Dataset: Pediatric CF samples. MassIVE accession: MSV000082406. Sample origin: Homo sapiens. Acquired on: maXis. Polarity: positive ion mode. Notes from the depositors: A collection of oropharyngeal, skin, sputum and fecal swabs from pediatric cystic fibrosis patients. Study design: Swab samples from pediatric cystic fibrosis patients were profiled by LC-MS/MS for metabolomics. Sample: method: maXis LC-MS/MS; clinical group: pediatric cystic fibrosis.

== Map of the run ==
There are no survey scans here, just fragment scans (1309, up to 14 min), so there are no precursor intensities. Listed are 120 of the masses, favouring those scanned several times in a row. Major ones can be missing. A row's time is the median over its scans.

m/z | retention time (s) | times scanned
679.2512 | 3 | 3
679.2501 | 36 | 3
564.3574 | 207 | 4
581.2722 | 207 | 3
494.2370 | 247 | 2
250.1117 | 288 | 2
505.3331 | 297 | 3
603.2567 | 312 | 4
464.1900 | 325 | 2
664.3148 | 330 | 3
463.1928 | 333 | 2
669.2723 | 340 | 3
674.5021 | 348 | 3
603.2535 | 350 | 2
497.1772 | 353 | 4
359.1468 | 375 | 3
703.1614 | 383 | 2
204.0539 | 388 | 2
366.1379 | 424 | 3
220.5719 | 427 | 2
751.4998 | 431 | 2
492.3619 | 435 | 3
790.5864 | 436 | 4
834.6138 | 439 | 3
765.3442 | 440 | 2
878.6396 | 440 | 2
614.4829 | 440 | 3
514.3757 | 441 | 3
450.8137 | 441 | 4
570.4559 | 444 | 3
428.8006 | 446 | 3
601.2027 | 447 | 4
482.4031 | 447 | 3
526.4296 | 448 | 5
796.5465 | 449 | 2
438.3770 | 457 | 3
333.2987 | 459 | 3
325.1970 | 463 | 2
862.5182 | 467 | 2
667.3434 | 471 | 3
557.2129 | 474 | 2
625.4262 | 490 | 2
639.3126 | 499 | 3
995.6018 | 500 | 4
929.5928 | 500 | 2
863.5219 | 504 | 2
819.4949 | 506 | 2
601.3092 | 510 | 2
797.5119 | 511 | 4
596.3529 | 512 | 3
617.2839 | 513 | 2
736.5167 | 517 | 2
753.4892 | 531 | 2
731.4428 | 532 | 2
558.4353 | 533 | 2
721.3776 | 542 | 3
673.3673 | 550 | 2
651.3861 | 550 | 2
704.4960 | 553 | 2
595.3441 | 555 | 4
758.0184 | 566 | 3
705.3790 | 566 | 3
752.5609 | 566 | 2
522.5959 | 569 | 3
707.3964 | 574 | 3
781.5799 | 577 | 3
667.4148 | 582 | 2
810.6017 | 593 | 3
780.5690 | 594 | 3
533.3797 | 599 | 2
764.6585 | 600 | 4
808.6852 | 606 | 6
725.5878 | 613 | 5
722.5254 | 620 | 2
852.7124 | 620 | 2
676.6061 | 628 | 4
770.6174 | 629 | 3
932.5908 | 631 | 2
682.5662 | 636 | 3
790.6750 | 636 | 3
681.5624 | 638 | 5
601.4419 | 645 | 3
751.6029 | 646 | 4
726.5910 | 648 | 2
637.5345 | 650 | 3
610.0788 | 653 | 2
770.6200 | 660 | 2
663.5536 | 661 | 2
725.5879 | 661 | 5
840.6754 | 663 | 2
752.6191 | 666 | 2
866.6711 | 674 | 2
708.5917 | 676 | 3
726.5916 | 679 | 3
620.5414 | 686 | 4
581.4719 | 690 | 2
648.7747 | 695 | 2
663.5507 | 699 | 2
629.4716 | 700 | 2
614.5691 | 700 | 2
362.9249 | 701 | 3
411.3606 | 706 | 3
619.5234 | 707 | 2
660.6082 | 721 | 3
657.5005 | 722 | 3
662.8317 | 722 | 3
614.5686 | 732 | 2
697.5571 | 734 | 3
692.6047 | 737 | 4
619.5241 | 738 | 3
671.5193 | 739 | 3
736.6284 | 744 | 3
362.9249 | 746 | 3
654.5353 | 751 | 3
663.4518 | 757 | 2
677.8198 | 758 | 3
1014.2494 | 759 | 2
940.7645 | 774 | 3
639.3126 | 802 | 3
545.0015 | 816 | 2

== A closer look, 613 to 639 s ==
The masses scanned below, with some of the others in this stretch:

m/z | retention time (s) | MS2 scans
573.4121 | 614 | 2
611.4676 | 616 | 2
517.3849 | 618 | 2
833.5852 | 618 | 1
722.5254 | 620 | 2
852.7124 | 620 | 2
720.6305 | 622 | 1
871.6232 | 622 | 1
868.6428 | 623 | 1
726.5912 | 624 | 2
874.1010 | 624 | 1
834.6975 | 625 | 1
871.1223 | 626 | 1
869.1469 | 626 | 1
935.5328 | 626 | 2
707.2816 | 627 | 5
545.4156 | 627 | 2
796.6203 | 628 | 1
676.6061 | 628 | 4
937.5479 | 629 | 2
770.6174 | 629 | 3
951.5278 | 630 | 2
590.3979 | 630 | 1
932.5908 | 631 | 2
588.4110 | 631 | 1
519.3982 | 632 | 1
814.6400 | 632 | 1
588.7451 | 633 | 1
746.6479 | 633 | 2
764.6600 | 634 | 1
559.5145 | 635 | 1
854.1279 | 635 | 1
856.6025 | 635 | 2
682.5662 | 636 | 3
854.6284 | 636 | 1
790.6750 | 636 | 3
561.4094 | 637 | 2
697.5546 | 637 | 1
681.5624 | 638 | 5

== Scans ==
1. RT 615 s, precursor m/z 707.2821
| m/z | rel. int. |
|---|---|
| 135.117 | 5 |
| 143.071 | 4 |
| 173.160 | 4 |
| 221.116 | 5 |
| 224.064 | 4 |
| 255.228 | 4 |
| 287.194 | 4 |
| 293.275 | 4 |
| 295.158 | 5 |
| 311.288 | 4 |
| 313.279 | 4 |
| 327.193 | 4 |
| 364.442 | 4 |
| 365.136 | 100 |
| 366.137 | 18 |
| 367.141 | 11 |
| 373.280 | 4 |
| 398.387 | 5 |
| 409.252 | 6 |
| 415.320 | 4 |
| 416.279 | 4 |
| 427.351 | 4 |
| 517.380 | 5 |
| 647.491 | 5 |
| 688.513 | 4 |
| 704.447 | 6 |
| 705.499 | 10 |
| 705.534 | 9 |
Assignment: Tentative composition C40H44NaO10+. A better scan would help confirm this.
Fragment ions:
  135.117 = C10H15+
  221.116 = C13H17O3+
  409.252 = C30H33O+

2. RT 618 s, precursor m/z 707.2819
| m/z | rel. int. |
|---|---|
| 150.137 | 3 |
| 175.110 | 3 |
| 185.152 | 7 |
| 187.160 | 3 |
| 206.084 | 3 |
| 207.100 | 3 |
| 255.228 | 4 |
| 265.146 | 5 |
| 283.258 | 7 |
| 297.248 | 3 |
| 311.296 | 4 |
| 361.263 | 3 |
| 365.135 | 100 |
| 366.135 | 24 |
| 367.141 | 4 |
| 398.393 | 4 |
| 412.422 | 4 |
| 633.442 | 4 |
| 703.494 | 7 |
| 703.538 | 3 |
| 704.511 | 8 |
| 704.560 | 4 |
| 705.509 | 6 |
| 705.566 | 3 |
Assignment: Tentative composition C40H44NaO10+. A better scan would help confirm this.
Fragment ions:
  365.135 = C20H22NaO5+

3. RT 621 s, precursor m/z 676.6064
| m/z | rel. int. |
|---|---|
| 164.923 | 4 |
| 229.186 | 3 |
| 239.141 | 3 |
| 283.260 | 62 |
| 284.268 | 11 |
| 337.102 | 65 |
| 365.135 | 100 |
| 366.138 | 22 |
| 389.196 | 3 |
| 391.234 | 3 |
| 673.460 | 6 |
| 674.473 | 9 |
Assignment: Tentative composition C39H82NO7+.

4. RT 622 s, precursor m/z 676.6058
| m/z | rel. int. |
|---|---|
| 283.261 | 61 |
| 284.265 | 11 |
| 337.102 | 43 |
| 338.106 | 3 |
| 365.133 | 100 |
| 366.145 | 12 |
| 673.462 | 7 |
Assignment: Tentative composition C39H82NO7+.

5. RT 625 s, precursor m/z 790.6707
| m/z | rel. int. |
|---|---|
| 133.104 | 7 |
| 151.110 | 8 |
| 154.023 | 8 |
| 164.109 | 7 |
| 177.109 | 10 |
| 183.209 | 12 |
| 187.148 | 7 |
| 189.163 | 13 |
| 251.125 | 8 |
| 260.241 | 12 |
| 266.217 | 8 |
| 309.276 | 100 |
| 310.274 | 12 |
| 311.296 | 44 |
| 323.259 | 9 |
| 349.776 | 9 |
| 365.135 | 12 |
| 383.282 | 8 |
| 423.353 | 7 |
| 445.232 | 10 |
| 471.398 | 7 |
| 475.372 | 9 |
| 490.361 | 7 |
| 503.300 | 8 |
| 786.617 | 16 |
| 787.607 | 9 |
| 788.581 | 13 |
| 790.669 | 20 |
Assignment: Tentative composition C45H92NO9+. A better scan would help confirm this.

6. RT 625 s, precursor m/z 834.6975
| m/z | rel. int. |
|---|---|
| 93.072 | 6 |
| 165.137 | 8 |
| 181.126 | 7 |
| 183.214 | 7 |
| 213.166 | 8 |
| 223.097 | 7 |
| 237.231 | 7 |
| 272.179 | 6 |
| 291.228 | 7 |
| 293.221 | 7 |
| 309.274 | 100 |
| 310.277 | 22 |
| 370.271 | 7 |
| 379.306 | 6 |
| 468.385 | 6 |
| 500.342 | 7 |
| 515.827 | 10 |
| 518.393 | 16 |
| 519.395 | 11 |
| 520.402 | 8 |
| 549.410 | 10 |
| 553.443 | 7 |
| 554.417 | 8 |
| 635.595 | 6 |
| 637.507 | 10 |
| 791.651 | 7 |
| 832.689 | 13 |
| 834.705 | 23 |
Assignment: Fragments with one fitting formula: 165.137 C10H17N2+.

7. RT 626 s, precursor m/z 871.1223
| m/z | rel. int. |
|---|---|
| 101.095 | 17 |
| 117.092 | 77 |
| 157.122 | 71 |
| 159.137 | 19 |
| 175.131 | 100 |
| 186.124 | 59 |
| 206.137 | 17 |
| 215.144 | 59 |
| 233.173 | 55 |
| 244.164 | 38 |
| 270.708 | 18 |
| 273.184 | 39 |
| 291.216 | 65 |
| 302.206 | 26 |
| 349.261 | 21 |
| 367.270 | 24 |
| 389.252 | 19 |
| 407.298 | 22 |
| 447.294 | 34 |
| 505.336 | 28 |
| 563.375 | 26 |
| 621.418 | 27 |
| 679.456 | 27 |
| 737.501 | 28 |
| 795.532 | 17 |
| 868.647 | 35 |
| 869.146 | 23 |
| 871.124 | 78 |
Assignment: Fragments with one fitting formula: 159.137 C9H19O2+, 157.122 C9H17O2+.

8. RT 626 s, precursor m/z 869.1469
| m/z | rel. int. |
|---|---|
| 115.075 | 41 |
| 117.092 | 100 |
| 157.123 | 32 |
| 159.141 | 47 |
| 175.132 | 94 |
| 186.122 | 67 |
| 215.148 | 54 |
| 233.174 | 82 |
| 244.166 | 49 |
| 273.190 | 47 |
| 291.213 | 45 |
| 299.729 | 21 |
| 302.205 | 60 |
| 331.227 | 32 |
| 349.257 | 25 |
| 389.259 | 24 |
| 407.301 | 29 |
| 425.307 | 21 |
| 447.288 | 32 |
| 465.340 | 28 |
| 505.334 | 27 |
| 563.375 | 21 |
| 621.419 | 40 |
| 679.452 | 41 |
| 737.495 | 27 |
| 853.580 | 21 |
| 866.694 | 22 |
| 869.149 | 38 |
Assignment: Fragments with one fitting formula: 157.123 C9H17O2+, 115.075 C6H11O2+.

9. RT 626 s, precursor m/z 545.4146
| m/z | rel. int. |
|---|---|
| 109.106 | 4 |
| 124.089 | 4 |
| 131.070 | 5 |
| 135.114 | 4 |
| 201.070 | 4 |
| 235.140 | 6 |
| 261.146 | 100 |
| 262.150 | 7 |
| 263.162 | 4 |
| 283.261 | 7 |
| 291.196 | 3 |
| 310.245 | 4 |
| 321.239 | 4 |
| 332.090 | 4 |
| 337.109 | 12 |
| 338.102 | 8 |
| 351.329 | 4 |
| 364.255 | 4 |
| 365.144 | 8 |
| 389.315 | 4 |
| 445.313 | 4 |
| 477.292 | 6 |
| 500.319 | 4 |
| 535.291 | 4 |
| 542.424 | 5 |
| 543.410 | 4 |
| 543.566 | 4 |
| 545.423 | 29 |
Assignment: Tentative composition C32H58NaO5+. A better scan would help confirm this.
Fragment ions:
  131.070 = C6H11O3+
  261.146 = C14H22NaO3+
  263.162 = C16H23O3+
  283.261 = C18H35O2+

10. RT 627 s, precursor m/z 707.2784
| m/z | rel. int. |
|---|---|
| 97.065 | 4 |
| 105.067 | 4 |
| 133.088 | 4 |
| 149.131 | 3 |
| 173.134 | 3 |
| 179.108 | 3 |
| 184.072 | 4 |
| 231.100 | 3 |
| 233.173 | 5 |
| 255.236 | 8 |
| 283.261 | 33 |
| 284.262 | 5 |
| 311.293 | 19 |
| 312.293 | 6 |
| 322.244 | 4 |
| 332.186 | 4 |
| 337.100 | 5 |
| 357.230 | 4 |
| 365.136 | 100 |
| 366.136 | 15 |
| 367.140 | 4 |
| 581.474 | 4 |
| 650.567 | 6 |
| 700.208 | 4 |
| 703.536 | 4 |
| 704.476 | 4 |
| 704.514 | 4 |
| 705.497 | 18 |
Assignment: Tentative composition C40H44NaO10+. A better scan would help confirm this.
Fragment ions:
  97.065 = C6H9O+
  233.173 = C12H25O4+

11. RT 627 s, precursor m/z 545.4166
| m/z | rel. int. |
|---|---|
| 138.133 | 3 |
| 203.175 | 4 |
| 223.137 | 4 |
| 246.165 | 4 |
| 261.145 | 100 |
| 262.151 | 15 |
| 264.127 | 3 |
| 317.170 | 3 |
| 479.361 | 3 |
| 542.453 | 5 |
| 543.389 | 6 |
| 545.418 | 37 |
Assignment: Tentative composition C32H58NaO5+. A better scan would help confirm this.
Fragment ions:
  261.145 = C14H22NaO3+
  545.418 = C32H58NaO5+ precursor

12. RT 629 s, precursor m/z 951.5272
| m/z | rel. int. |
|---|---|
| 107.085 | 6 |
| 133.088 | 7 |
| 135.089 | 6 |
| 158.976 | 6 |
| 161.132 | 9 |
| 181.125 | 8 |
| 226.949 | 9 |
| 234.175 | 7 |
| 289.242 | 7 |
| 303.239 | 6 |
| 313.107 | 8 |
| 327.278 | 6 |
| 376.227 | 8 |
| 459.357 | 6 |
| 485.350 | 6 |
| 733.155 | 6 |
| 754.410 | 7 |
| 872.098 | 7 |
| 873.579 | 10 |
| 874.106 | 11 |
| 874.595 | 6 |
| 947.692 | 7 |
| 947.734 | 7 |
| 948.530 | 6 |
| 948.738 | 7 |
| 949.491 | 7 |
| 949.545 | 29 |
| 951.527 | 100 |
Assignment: Fragments with one fitting formula: 161.132 C12H17+, 107.085 C8H11+.

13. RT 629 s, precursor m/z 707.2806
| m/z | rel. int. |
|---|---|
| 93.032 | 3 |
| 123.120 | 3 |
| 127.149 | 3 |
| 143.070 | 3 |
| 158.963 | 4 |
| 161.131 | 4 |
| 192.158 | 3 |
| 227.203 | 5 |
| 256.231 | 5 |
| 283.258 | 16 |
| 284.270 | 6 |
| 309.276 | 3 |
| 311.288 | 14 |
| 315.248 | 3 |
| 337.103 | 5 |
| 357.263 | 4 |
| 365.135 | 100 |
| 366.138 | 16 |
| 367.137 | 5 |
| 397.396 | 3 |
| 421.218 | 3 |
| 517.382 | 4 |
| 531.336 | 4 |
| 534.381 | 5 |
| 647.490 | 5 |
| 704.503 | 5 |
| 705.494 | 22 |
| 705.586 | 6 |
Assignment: Tentative composition C40H44NaO10+.
Fragment ions:
  337.103 = C18H18NaO5+
  365.135 = C20H22NaO5+

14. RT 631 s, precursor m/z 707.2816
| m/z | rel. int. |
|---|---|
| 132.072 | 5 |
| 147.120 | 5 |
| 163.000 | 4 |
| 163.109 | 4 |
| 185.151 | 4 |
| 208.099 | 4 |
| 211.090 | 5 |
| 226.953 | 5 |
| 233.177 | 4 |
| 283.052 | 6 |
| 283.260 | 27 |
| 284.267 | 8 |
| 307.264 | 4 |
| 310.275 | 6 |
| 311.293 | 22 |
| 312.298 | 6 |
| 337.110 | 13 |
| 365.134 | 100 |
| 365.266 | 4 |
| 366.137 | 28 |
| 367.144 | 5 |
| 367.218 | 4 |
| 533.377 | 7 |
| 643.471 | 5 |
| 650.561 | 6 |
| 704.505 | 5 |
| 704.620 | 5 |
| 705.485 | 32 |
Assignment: Tentative composition C40H44NaO10+.
Fragment ions:
  163.109 = C9H16NaO+
  365.134 = C20H22NaO5+

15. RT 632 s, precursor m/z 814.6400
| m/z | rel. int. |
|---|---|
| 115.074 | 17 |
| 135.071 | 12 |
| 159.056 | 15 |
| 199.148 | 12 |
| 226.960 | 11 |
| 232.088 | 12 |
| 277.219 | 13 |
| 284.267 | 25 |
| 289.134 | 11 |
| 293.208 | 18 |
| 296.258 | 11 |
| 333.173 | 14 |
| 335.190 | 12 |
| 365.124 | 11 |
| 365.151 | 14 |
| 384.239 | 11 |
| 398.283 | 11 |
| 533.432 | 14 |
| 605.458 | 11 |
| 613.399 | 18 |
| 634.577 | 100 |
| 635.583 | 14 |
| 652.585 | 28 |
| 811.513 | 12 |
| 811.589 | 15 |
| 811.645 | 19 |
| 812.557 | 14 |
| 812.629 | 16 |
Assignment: Tentative composition C46H88NO10+. A better scan would help confirm this.

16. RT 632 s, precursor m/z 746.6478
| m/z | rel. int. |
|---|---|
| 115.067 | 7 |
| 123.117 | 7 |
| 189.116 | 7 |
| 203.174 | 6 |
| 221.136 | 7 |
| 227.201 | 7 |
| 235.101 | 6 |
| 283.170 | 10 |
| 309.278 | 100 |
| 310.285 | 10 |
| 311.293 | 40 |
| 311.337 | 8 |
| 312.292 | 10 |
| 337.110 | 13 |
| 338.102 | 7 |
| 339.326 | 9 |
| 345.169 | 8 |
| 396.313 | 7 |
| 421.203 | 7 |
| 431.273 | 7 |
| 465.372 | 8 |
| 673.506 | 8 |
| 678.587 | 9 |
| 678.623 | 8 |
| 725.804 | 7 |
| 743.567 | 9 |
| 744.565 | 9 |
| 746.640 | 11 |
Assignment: Tentative composition C43H88NO8+. This ion alone may not settle the call.
Fragment ions:
  123.117 = C9H15+
  309.278 = C20H37O2+
  311.293 = C20H39O2+
  339.326 = C22H43O2+
  678.587 = C38H80NO8+ (C5H8 lost)
  746.640 = C43H88NO8+ precursor

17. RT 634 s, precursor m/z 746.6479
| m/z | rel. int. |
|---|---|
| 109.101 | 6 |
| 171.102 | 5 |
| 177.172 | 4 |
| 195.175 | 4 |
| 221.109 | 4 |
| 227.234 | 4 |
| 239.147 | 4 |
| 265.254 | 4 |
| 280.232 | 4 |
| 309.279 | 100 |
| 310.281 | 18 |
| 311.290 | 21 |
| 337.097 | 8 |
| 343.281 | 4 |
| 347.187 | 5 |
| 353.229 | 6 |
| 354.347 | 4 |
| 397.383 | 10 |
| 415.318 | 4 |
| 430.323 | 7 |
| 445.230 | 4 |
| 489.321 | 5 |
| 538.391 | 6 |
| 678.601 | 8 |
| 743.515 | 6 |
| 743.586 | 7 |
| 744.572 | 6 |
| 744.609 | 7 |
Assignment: Tentative composition C43H88NO8+. This ion alone may not settle the call.
Fragment ions:
  109.101 = C8H13+
  171.102 = C9H15O3+
  239.147 = C10H23O6+
  309.279 = C20H37O2+
  397.383 = C29H49+
  678.601 = C42H80NO5+

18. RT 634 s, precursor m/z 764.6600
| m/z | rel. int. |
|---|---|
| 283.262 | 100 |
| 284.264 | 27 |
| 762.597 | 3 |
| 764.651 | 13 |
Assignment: [M+NH4]+ of C43H86O9; a weak lead is CCCCCCCCCCCCCCCC(=O)OCCOCCOCCOCCOCCOCCOCCOCCCCCCCCCCCCC or something close to it.
Fragment ions:
  283.262 = C18H35O2+
  764.651 = C43H90NO9+ precursor

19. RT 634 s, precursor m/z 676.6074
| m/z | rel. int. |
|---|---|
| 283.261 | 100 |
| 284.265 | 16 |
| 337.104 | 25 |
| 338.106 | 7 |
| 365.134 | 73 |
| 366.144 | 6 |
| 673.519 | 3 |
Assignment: [M+NH4]+ of C39H78O7; probably CCCCCCCCCCCCCCCC(=O)OCCOCCOCCOCCOCCOCCCCCCCCCCCCC or a near isomer.

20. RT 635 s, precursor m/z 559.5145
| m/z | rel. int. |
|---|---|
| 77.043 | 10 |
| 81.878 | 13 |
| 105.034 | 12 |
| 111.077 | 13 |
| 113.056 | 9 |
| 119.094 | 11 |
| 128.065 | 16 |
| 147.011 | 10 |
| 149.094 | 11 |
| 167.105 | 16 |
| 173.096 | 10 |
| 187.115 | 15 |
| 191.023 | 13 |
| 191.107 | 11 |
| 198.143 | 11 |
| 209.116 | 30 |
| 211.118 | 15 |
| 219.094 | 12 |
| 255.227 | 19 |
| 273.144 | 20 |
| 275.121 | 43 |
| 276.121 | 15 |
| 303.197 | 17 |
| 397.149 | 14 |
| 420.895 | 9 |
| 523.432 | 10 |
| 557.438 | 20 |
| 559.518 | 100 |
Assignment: Tentative composition C34H68N2NaO2+. This ion alone may not settle the call.

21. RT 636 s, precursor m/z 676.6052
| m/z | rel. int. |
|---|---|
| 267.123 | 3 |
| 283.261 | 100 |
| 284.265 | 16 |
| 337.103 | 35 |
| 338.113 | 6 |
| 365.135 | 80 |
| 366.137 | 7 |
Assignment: [M+NH4]+ of C39H78O7; probably CCCCCCCCCCCCCCCC(=O)OCCOCCOCCOCCOCCOCCCCCCCCCCCCC or a near isomer.

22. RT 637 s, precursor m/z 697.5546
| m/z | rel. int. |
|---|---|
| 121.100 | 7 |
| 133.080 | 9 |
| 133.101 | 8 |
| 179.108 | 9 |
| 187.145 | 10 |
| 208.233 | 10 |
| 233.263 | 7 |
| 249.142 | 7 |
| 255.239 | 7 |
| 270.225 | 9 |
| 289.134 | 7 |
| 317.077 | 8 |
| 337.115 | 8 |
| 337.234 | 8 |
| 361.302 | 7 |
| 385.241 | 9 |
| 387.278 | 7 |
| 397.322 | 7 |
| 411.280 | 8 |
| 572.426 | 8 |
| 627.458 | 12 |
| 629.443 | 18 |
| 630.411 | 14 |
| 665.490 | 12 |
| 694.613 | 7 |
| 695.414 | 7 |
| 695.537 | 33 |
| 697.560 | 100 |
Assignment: Fragments with one fitting formula: 133.101 C10H13+, 121.100 C9H13+.

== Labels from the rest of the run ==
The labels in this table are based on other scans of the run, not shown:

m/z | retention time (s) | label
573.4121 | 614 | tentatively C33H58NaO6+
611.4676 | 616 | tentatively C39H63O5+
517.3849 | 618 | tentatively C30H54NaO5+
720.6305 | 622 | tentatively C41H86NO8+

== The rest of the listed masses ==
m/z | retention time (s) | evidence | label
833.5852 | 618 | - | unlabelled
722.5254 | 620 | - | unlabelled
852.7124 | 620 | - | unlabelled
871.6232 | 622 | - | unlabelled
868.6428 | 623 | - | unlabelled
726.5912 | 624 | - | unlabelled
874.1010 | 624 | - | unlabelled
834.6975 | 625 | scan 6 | unlabelled
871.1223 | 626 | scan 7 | unlabelled
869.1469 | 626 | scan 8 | unlabelled
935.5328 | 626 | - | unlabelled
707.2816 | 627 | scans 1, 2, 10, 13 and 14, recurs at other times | tentatively C40H44NaO10+ (perhaps background, or a peak's tail)
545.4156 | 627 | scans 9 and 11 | tentatively C32H58NaO5+
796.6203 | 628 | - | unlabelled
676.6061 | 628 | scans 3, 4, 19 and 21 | likely CCCCCCCCCCCCCCCC(=O)OCCOCCOCCOCCOCCOCCCCCCCCCCCCC or an isomer, C39H78O7 [M+NH4]+, usually a lab contaminant
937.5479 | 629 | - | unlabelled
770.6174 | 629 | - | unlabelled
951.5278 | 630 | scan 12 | unlabelled
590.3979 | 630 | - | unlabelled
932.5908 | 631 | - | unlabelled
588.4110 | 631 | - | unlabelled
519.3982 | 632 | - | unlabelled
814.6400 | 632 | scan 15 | tentatively C46H88NO10+
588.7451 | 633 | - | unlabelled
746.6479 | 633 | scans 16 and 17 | tentatively C43H88NO8+
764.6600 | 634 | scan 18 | tentatively CCCCCCCCCCCCCCCC(=O)OCCOCCOCCOCCOCCOCCOCCOCCCCCCCCCCCCC or an isomer, C43H86O9 [M+NH4]+, usually a lab contaminant
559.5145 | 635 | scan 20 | tentatively C34H68N2NaO2+
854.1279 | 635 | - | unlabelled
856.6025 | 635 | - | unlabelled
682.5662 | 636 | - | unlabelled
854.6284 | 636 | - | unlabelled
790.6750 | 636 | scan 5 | tentatively C45H92NO9+
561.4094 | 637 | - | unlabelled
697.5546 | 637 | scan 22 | unlabelled
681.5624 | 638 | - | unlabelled